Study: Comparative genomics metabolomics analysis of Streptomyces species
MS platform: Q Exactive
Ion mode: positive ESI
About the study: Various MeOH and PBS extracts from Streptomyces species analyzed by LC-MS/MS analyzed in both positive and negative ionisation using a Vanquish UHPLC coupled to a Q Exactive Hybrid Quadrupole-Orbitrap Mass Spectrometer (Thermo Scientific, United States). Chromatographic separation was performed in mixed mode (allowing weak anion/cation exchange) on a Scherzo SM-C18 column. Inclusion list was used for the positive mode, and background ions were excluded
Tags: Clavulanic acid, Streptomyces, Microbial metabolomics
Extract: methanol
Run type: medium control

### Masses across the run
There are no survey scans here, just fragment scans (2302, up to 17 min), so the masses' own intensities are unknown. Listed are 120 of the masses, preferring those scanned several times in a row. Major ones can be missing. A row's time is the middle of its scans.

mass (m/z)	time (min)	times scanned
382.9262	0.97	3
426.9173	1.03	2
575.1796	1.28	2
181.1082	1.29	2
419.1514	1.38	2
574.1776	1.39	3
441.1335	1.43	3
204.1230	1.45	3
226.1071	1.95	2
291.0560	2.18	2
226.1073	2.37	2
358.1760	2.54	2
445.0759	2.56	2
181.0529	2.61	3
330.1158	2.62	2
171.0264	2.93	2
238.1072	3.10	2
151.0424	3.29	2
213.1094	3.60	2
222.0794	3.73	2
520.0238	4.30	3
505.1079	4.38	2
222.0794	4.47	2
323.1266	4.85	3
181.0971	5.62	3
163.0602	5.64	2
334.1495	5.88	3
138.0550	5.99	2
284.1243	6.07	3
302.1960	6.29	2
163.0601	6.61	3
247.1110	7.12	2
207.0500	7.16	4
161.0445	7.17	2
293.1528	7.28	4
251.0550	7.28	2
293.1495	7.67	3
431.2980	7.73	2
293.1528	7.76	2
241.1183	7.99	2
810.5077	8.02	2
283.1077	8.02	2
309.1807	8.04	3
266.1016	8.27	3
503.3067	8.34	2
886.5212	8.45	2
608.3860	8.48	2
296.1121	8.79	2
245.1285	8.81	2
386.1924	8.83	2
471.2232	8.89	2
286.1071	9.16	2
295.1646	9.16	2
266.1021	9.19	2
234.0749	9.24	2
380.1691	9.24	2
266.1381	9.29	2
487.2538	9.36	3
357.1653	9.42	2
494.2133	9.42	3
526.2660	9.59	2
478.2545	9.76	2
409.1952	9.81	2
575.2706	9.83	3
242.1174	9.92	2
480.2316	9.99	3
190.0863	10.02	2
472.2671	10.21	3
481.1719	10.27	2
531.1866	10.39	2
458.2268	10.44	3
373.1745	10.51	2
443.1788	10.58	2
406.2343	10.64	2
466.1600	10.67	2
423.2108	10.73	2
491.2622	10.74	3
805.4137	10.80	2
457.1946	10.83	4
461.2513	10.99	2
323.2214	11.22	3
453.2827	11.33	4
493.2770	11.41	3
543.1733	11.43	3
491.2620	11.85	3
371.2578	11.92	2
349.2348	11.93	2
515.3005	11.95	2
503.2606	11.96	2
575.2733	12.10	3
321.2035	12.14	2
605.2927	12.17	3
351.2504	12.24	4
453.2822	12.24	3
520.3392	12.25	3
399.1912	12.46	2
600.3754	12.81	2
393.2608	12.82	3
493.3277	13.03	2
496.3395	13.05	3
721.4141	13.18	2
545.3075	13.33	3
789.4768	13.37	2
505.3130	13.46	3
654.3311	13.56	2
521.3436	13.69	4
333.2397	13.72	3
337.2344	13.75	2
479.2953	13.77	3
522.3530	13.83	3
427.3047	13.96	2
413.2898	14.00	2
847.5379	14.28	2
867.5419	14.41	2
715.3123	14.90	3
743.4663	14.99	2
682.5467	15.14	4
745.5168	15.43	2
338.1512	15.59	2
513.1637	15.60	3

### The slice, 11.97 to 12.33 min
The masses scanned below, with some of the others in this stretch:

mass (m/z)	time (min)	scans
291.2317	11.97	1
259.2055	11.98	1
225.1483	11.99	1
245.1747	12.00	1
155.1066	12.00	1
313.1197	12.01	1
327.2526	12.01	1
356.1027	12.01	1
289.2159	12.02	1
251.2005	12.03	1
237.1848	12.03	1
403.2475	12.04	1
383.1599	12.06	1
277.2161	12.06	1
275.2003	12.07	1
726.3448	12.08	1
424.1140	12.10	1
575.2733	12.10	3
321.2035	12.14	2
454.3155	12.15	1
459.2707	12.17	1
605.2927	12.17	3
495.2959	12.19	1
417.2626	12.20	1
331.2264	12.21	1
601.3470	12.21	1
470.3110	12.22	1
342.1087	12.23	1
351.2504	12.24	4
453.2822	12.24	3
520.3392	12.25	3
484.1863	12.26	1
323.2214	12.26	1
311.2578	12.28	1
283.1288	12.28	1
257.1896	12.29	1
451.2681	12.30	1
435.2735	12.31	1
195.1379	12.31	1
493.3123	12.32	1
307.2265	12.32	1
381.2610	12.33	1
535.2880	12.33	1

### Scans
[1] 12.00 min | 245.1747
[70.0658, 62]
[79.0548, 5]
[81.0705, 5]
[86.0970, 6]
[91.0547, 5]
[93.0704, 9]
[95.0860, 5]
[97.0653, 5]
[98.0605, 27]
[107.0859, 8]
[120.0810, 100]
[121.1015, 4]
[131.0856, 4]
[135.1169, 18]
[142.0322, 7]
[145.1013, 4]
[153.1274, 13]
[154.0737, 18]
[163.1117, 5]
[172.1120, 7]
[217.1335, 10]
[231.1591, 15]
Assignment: Low-mass fragments fit 172.1120 C12H14N+, 153.1274 C10H17O+, 120.0810 C8H10N+, 86.0970 C5H12N+. No formula scored well. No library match.

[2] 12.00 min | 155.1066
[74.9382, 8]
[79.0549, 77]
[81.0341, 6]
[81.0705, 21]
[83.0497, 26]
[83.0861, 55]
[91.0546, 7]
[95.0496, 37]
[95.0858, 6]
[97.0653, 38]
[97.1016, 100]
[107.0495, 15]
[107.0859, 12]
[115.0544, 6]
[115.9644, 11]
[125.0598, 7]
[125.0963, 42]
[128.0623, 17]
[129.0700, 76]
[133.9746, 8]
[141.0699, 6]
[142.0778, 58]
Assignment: Composition C9H15O2+; not identified further. Confidence 1.00.
Peak formulas, by exact mass: 79.0549: C6H7+ loss of C3H8O2; 81.0341: C5H5O+ loss of C4H10O; 81.0705: C6H9+ loss of C3H6O2; 83.0497: C5H7O+ loss of C4H8O; 83.0861: C6H11+ loss of C3H4O2; 91.0546: C7H7+; 95.0496: C6H7O+ loss of C3H8O; 95.0858: C7H11+ loss of C2H4O2; 97.0653: C6H9O+ loss of C3H6O; 97.1016: C7H13+ loss of C2H2O2; 107.0495: C7H7O+; 107.0859: C8H11+ loss of CH4O2; 125.0598: C7H9O2+ loss of C2H6; 125.0963: C8H13O+ loss of CH2O

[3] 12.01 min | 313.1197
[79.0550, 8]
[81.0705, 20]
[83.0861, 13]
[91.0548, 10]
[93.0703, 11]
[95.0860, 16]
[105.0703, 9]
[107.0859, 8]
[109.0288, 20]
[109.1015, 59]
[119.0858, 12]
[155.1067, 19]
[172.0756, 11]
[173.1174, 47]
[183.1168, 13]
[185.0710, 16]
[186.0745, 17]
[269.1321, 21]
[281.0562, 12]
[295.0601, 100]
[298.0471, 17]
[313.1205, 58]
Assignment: Low-mass fragments fit 173.1174 C9H17O3+, 172.0756 C11H10NO+, 155.1067 C9H15O2+, 119.0858 C9H11+, 109.1015 C8H13+, 109.0288 C6H5O2+, 107.0859 C8H11+, 105.0703 C8H9+, 95.0860 C7H11+, 93.0703 C7H9+, 91.0548 C7H7+, 83.0861 C6H11+, 81.0705 C6H9+. No formula scored well. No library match.

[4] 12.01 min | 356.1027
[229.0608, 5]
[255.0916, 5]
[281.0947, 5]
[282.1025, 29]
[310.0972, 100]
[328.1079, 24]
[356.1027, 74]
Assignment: Tentatively Pityriacitrin B, O=C(O)c1cc2c([nH]c3ccccc32)c(C(=O)c2c[nH]c3ccccc23)n1 or a related isomer (C21H13N3O3, [M+H]+). Confidence 0.51.
Candidates for C21H13N3O3 [M+H]+, with the chance of each: 43% Pityriacitrin B, O=C(O)c1cc2c([nH]c3ccccc32)c(C(=O)c2c[nH]c3ccccc23)n1; 10% O=C(O)c1cc2c([nH]c3ccccc32)c(=O)c(-c2c[nH]c3ccccc23)n1; 47% not listed
Peak formulas, by exact mass: 229.0608: C12H9N2O3+; 255.0916: C18H11N2+; 282.1025: C19H12N3+ loss of C2H2O3; 310.0972: C20H12N3O+ loss of CH2O2; 328.1079: C20H14N3O2+ loss of CO; 356.1027: C21H14N3O3+ precursor

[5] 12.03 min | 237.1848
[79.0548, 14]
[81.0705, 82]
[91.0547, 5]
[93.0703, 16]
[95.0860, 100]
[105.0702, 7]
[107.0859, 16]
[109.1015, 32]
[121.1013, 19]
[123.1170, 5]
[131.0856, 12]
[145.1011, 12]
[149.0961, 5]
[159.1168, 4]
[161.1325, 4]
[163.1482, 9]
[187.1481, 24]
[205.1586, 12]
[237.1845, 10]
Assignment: Composition C15H25O2+; not identified further. Confidence 1.00.
Peak formulas, by exact mass: 79.0548: C6H7+; 81.0705: C6H9+; 91.0547: C7H7+; 93.0703: C7H9+; 95.0860: C7H11+; 105.0702: C8H9+; 107.0859: C8H11+; 109.1015: C8H13+; 121.1013: C9H13+; 123.1170: C9H15+; 149.0961: C10H13O+ loss of C5H12O; 159.1168: C12H15+; 161.1325: C12H17+ loss of C3H8O2; 163.1482: C12H19+ loss of C3H6O2; 187.1481: C14H19+; 205.1586: C14H21O+ loss of CH4O; 237.1845: C15H25O2+ precursor

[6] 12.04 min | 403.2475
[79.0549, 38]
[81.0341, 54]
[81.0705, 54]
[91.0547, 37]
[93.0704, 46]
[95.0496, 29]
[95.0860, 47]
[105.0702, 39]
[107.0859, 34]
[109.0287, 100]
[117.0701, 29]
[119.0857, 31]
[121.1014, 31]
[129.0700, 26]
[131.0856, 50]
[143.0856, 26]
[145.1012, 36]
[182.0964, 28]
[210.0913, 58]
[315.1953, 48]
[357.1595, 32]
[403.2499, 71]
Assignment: C24H35O5+; most likely C24H34O5 as [M+H]+. No structure assigned. Confidence 0.72.
Peak formulas, by exact mass: 79.0549: C6H7+; 81.0341: C5H5O+; 81.0705: C6H9+; 91.0547: C7H7+; 93.0704: C7H9+; 95.0496: C6H7O+; 95.0860: C7H11+; 105.0702: C8H9+; 107.0859: C8H11+; 109.0287: C6H5O2+; 117.0701: C9H9+; 119.0857: C9H11+; 121.1014: C9H13+; 129.0700: C10H9+; 131.0856: C10H11+; 143.0856: C11H11+; 145.1012: C11H13+; 315.1953: C20H27O3+ loss of C4H8O2; 403.2499: C24H35O5+ precursor

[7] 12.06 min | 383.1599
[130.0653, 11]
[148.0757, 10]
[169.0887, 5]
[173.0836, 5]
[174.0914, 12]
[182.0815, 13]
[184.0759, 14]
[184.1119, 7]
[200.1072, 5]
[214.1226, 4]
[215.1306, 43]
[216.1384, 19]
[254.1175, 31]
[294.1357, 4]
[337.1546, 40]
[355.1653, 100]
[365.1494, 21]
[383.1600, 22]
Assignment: C21H23N2O5+; most likely C21H22N2O5 as [M+H]+. No structure assigned. Confidence 0.95.
Peak formulas, by exact mass: 130.0653: C9H8N+; 148.0757: C9H10NO+; 174.0914: C11H12NO+; 182.0815: C9H12NO3+; 184.0759: C12H10NO+; 184.1119: C13H14N+; 200.1072: C13H14NO+; 214.1226: C14H16NO+; 215.1306: C14H17NO+•; 216.1384: C14H18NO+; 254.1175: C16H16NO2+; 337.1546: C20H21N2O3+ loss of CH2O2; 355.1653: C20H23N2O4+ loss of CO; 365.1494: C21H21N2O4+ loss of H2O; 383.1600: C21H23N2O5+ precursor

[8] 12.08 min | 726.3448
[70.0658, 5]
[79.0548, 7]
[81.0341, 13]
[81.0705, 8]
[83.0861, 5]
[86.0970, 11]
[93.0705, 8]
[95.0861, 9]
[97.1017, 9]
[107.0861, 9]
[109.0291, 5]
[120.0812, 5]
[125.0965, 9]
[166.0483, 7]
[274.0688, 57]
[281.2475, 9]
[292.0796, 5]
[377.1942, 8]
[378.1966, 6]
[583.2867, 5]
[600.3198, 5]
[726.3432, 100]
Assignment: Low-mass fragments fit 125.0965 C8H13O+, 120.0812 C8H10N+, 107.0861 C8H11+, 97.1017 C7H13+, 95.0861 C7H11+, 93.0705 C7H9+, 86.0970 C5H12N+, 83.0861 C6H11+, 79.0548 C6H7+. No formula scored well. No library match.

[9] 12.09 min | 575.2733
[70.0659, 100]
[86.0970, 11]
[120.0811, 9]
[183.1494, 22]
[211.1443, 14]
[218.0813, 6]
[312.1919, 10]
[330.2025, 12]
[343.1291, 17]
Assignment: Low-mass fragments fit 120.0811 C8H10N+, 86.0970 C5H12N+. No formula scored well. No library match.

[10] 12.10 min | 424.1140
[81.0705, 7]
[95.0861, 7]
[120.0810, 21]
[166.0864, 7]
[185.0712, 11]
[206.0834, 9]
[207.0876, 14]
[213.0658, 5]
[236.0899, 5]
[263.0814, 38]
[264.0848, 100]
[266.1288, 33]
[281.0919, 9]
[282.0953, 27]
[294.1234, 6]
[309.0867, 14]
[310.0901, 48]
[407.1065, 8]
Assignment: Low-mass fragments fit 120.0810 C8H10N+, 95.0861 C7H11+, 81.0705 C6H9+. No formula scored well. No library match.

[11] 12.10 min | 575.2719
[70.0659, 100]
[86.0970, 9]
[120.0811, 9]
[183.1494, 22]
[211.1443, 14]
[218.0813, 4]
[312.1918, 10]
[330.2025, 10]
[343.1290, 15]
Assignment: Low-mass fragments fit 120.0811 C8H10N+, 86.0970 C5H12N+. No formula scored well. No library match.

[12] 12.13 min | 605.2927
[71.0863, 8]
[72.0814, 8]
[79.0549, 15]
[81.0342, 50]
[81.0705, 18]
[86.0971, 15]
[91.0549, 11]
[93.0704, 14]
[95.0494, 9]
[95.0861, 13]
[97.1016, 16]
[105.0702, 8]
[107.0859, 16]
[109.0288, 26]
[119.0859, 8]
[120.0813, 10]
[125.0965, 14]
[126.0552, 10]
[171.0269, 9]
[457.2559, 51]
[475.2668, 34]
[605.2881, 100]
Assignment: Low-mass fragments fit 126.0552 C6H8NO2+, 125.0965 C8H13O+, 120.0813 C8H10N+, 119.0859 C9H11+, 109.0288 C6H5O2+, 107.0859 C8H11+, 105.0702 C8H9+, 97.1016 C7H13+, 95.0861 C7H11+, 95.0494 C6H7O+, 93.0704 C7H9+, 86.0971 C5H12N+, 79.0549 C6H7+, 72.0814 C4H10N+. No formula scored well. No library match.

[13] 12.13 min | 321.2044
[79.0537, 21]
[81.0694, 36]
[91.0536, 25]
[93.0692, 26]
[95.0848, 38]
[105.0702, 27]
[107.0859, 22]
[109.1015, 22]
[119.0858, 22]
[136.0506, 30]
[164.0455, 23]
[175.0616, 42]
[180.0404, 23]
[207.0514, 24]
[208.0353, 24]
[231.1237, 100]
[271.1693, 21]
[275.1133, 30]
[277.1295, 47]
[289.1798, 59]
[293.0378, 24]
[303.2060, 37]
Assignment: Losses from the precursor: CH4O to 289.1798. Low-mass fragments fit 119.0858 C9H11+, 109.1015 C8H13+, 107.0859 C8H11+, 105.0702 C8H9+. No formula scored well. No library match.

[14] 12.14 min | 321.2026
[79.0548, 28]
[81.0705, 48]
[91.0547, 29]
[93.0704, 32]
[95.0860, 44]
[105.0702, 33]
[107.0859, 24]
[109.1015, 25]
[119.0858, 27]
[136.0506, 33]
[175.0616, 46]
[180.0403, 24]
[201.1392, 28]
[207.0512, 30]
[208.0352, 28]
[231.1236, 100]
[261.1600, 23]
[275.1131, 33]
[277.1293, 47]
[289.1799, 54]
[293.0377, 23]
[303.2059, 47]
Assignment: Low-mass fragments fit 119.0858 C9H11+, 109.1015 C8H13+, 107.0859 C8H11+, 105.0702 C8H9+, 95.0860 C7H11+, 93.0704 C7H9+, 91.0547 C7H7+, 81.0705 C6H9+, 79.0548 C6H7+. No formula scored well. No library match.

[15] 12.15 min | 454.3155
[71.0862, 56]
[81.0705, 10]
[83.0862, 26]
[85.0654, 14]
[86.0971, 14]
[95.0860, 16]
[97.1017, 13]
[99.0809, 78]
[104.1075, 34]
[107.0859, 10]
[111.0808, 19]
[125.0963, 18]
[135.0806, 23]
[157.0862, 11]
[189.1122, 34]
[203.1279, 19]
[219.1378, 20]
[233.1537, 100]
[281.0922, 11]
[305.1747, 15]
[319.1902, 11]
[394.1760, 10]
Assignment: Low-mass fragments fit 157.0862 C8H13O3+, 135.0806 C9H11O+, 125.0963 C8H13O+, 111.0808 C7H11O+, 107.0859 C8H11+, 104.1075 C5H14NO+, 99.0809 C6H11O+, 97.1017 C7H13+, 95.0860 C7H11+, 86.0971 C5H12N+, 85.0654 C5H9O+, 83.0862 C6H11+, 81.0705 C6H9+. No formula scored well. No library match.

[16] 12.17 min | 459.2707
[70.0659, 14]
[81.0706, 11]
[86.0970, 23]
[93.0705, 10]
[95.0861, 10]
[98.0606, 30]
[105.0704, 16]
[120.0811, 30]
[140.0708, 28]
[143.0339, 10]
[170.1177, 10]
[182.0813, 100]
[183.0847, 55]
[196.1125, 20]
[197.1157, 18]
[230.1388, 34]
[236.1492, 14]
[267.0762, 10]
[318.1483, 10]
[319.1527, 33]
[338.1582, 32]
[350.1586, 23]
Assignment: Low-mass fragments fit 170.1177 C9H16NO2+, 143.0339 C6H7O4+, 140.0708 C7H10NO2+, 120.0811 C8H10N+, 105.0704 C8H9+, 98.0606 C5H8NO+, 95.0861 C7H11+, 93.0705 C7H9+, 86.0970 C5H12N+. No formula scored well. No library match.

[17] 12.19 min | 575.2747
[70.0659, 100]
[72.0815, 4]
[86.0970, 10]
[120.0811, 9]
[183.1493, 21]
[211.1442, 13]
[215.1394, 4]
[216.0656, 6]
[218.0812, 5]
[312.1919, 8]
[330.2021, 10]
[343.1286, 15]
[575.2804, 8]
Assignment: Low-mass fragments fit 120.0811 C8H10N+, 86.0970 C5H12N+. No formula scored well. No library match.

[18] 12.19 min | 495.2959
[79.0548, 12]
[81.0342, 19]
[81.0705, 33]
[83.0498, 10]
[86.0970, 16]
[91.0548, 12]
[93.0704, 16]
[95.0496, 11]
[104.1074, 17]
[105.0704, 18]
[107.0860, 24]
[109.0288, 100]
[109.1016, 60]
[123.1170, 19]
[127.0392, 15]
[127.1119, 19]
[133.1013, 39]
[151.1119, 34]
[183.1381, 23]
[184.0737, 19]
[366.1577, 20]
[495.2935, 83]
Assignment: Low-mass fragments fit 151.1119 C10H15O+, 133.1013 C10H13+, 127.1119 C8H15O+, 127.0392 C6H7O3+, 123.1170 C9H15+, 109.1016 C8H13+, 109.0288 C6H5O2+, 107.0860 C8H11+, 105.0704 C8H9+, 104.1074 C5H14NO+, 95.0496 C6H7O+, 93.0704 C7H9+, 91.0548 C7H7+, 86.0970 C5H12N+, 81.0705 C6H9+, 79.0548 C6H7+. No formula scored well. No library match.

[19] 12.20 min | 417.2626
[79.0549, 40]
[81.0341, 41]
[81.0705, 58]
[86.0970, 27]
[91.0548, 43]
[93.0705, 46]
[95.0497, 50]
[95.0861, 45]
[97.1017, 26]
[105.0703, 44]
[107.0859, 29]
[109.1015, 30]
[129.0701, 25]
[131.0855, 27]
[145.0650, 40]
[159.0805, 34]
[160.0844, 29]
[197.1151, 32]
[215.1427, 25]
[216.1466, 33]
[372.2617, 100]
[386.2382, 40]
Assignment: Low-mass fragments fit 131.0855 C10H11+, 129.0701 C10H9+, 109.1015 C8H13+, 107.0859 C8H11+, 105.0703 C8H9+, 97.1017 C7H13+, 95.0861 C7H11+, 95.0497 C6H7O+, 93.0705 C7H9+, 91.0548 C7H7+, 86.0970 C5H12N+, 81.0705 C6H9+, 81.0341 C5H5O+. No formula scored well. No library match.

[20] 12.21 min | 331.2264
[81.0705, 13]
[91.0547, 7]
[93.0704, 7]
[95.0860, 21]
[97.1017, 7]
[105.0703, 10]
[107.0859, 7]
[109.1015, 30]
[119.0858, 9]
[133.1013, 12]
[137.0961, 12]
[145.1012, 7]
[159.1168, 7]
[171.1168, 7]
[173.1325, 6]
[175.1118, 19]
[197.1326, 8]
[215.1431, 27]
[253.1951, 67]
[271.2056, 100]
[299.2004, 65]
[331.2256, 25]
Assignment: Composition C21H31O3+; not identified further. Confidence 1.00.
Peak formulas, by exact mass: 81.0705: C6H9+; 91.0547: C7H7+; 93.0704: C7H9+; 95.0860: C7H11+; 97.1017: C7H13+; 105.0703: C8H9+; 107.0859: C8H11+; 109.1015: C8H13+; 119.0858: C9H11+; 133.1013: C10H13+; 137.0961: C9H13O+; 145.1012: C11H13+; 159.1168: C12H15+; 171.1168: C13H15+; 173.1325: C13H17+; 175.1118: C12H15O+; 197.1326: C15H17+; 215.1431: C15H19O+; 253.1951: C19H25+ loss of C2H6O3; 271.2056: C19H27O+ loss of C2H4O2; 299.2004: C20H27O2+ loss of CH4O; 331.2256: C21H31O3+ precursor

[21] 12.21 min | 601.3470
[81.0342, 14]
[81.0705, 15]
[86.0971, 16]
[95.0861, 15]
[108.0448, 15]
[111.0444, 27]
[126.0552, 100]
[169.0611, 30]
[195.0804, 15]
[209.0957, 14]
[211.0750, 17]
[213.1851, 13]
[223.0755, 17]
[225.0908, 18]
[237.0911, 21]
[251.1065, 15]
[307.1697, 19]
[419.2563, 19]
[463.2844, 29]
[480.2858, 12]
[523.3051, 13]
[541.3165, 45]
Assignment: Low-mass fragments fit 169.0611 C7H9N2O3+, 126.0552 C6H8NO2+, 111.0444 C6H7O2+, 108.0448 C6H6NO+, 95.0861 C7H11+, 81.0705 C6H9+. No formula scored well. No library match.

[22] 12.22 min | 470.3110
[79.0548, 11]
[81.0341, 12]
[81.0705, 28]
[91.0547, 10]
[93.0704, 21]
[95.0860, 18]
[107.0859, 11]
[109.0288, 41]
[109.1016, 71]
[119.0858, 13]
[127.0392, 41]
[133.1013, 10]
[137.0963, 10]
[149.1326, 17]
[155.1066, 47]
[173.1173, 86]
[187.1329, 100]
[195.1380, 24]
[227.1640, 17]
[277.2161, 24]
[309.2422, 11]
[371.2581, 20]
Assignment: Composition C25H44NO7+; not identified further. Confidence 0.97.
Peak formulas, by exact mass: 79.0548: C6H7+; 81.0341: C5H5O+; 81.0705: C6H9+; 91.0547: C7H7+; 93.0704: C7H9+; 95.0860: C7H11+; 107.0859: C8H11+; 109.0288: C6H5O2+; 109.1016: C8H13+; 119.0858: C9H11+; 127.0392: C6H7O3+; 133.1013: C10H13+; 137.0963: C9H13O+; 149.1326: C11H17+; 155.1066: C9H15O2+; 173.1173: C9H17O3+; 187.1329: C10H19O3+; 195.1380: C12H19O2+; 227.1640: C13H23O3+; 277.2161: C18H29O2+; 309.2422: C19H33O3+; 371.2581: C24H35O3+

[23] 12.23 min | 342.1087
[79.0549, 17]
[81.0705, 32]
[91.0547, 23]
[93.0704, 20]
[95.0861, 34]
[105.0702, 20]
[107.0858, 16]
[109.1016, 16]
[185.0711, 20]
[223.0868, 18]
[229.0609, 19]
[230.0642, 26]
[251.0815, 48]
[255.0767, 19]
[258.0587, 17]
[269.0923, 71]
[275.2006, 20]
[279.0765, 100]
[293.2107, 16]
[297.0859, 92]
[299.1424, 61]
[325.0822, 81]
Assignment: C17H16N3O5+; most likely C17H15N3O5 as [M+H]+. No structure assigned. Confidence 0.84.
Peak formulas, by exact mass: 79.0549: C6H7+; 81.0705: C6H9+; 91.0547: C7H7+; 93.0704: C7H9+; 95.0861: C7H11+; 105.0702: C8H9+; 107.0858: C8H11+; 185.0711: C11H9N2O+; 223.0868: C14H11N2O+; 229.0609: C12H9N2O3+; 251.0815: C15H11N2O2+ loss of C2H5NO3; 255.0767: C14H11N2O3+ loss of C3H5NO2; 269.0923: C15H13N2O3+ loss of C2H3NO2; 279.0765: C16H11N2O3+ loss of CH5NO2; 325.0822: C17H13N2O5+ loss of NH3

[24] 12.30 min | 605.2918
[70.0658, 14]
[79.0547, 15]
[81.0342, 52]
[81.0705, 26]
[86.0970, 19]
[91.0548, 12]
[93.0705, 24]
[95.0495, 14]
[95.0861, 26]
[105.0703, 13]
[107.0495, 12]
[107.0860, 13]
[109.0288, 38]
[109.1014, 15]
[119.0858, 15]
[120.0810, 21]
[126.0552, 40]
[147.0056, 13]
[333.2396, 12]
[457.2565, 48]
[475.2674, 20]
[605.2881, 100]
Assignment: Low-mass fragments fit 126.0552 C6H8NO2+, 120.0810 C8H10N+, 119.0858 C9H11+, 109.1014 C8H13+, 109.0288 C6H5O2+, 107.0860 C8H11+, 107.0495 C7H7O+, 105.0703 C8H9+, 95.0861 C7H11+, 95.0495 C6H7O+, 93.0705 C7H9+, 91.0548 C7H7+, 86.0970 C5H12N+, 79.0547 C6H7+. No formula scored well. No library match.

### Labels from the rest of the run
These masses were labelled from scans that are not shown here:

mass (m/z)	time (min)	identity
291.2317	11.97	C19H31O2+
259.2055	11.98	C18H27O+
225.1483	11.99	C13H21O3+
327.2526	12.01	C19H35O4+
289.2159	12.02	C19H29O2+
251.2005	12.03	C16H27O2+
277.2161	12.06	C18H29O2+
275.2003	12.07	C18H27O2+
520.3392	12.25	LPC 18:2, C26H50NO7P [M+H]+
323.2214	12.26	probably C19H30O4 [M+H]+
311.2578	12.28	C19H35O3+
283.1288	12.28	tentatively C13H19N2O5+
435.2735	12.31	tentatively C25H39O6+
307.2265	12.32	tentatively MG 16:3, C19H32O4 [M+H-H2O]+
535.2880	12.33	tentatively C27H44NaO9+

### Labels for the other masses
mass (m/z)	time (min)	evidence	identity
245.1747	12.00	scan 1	unassigned
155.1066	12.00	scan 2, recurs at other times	C9H15O2+ (perhaps background, or a peak's tail)
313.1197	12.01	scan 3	unassigned
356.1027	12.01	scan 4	tentatively Pityriacitrin B or an isomer, C21H13N3O3 [M+H]+
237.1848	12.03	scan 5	C15H25O2+
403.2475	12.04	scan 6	probably C24H34O5 [M+H]+
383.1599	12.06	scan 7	probably C21H22N2O5 [M+H]+
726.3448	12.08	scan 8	unassigned
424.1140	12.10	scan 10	unassigned
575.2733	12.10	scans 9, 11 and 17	unassigned
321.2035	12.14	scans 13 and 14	unassigned
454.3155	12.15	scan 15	unassigned
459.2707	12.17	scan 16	unassigned
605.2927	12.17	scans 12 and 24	unassigned
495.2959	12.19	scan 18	unassigned
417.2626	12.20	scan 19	unassigned
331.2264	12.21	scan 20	C21H31O3+
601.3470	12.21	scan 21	unassigned
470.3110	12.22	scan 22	C25H44NO7+
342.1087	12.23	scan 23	probably C17H15N3O5 [M+H]+
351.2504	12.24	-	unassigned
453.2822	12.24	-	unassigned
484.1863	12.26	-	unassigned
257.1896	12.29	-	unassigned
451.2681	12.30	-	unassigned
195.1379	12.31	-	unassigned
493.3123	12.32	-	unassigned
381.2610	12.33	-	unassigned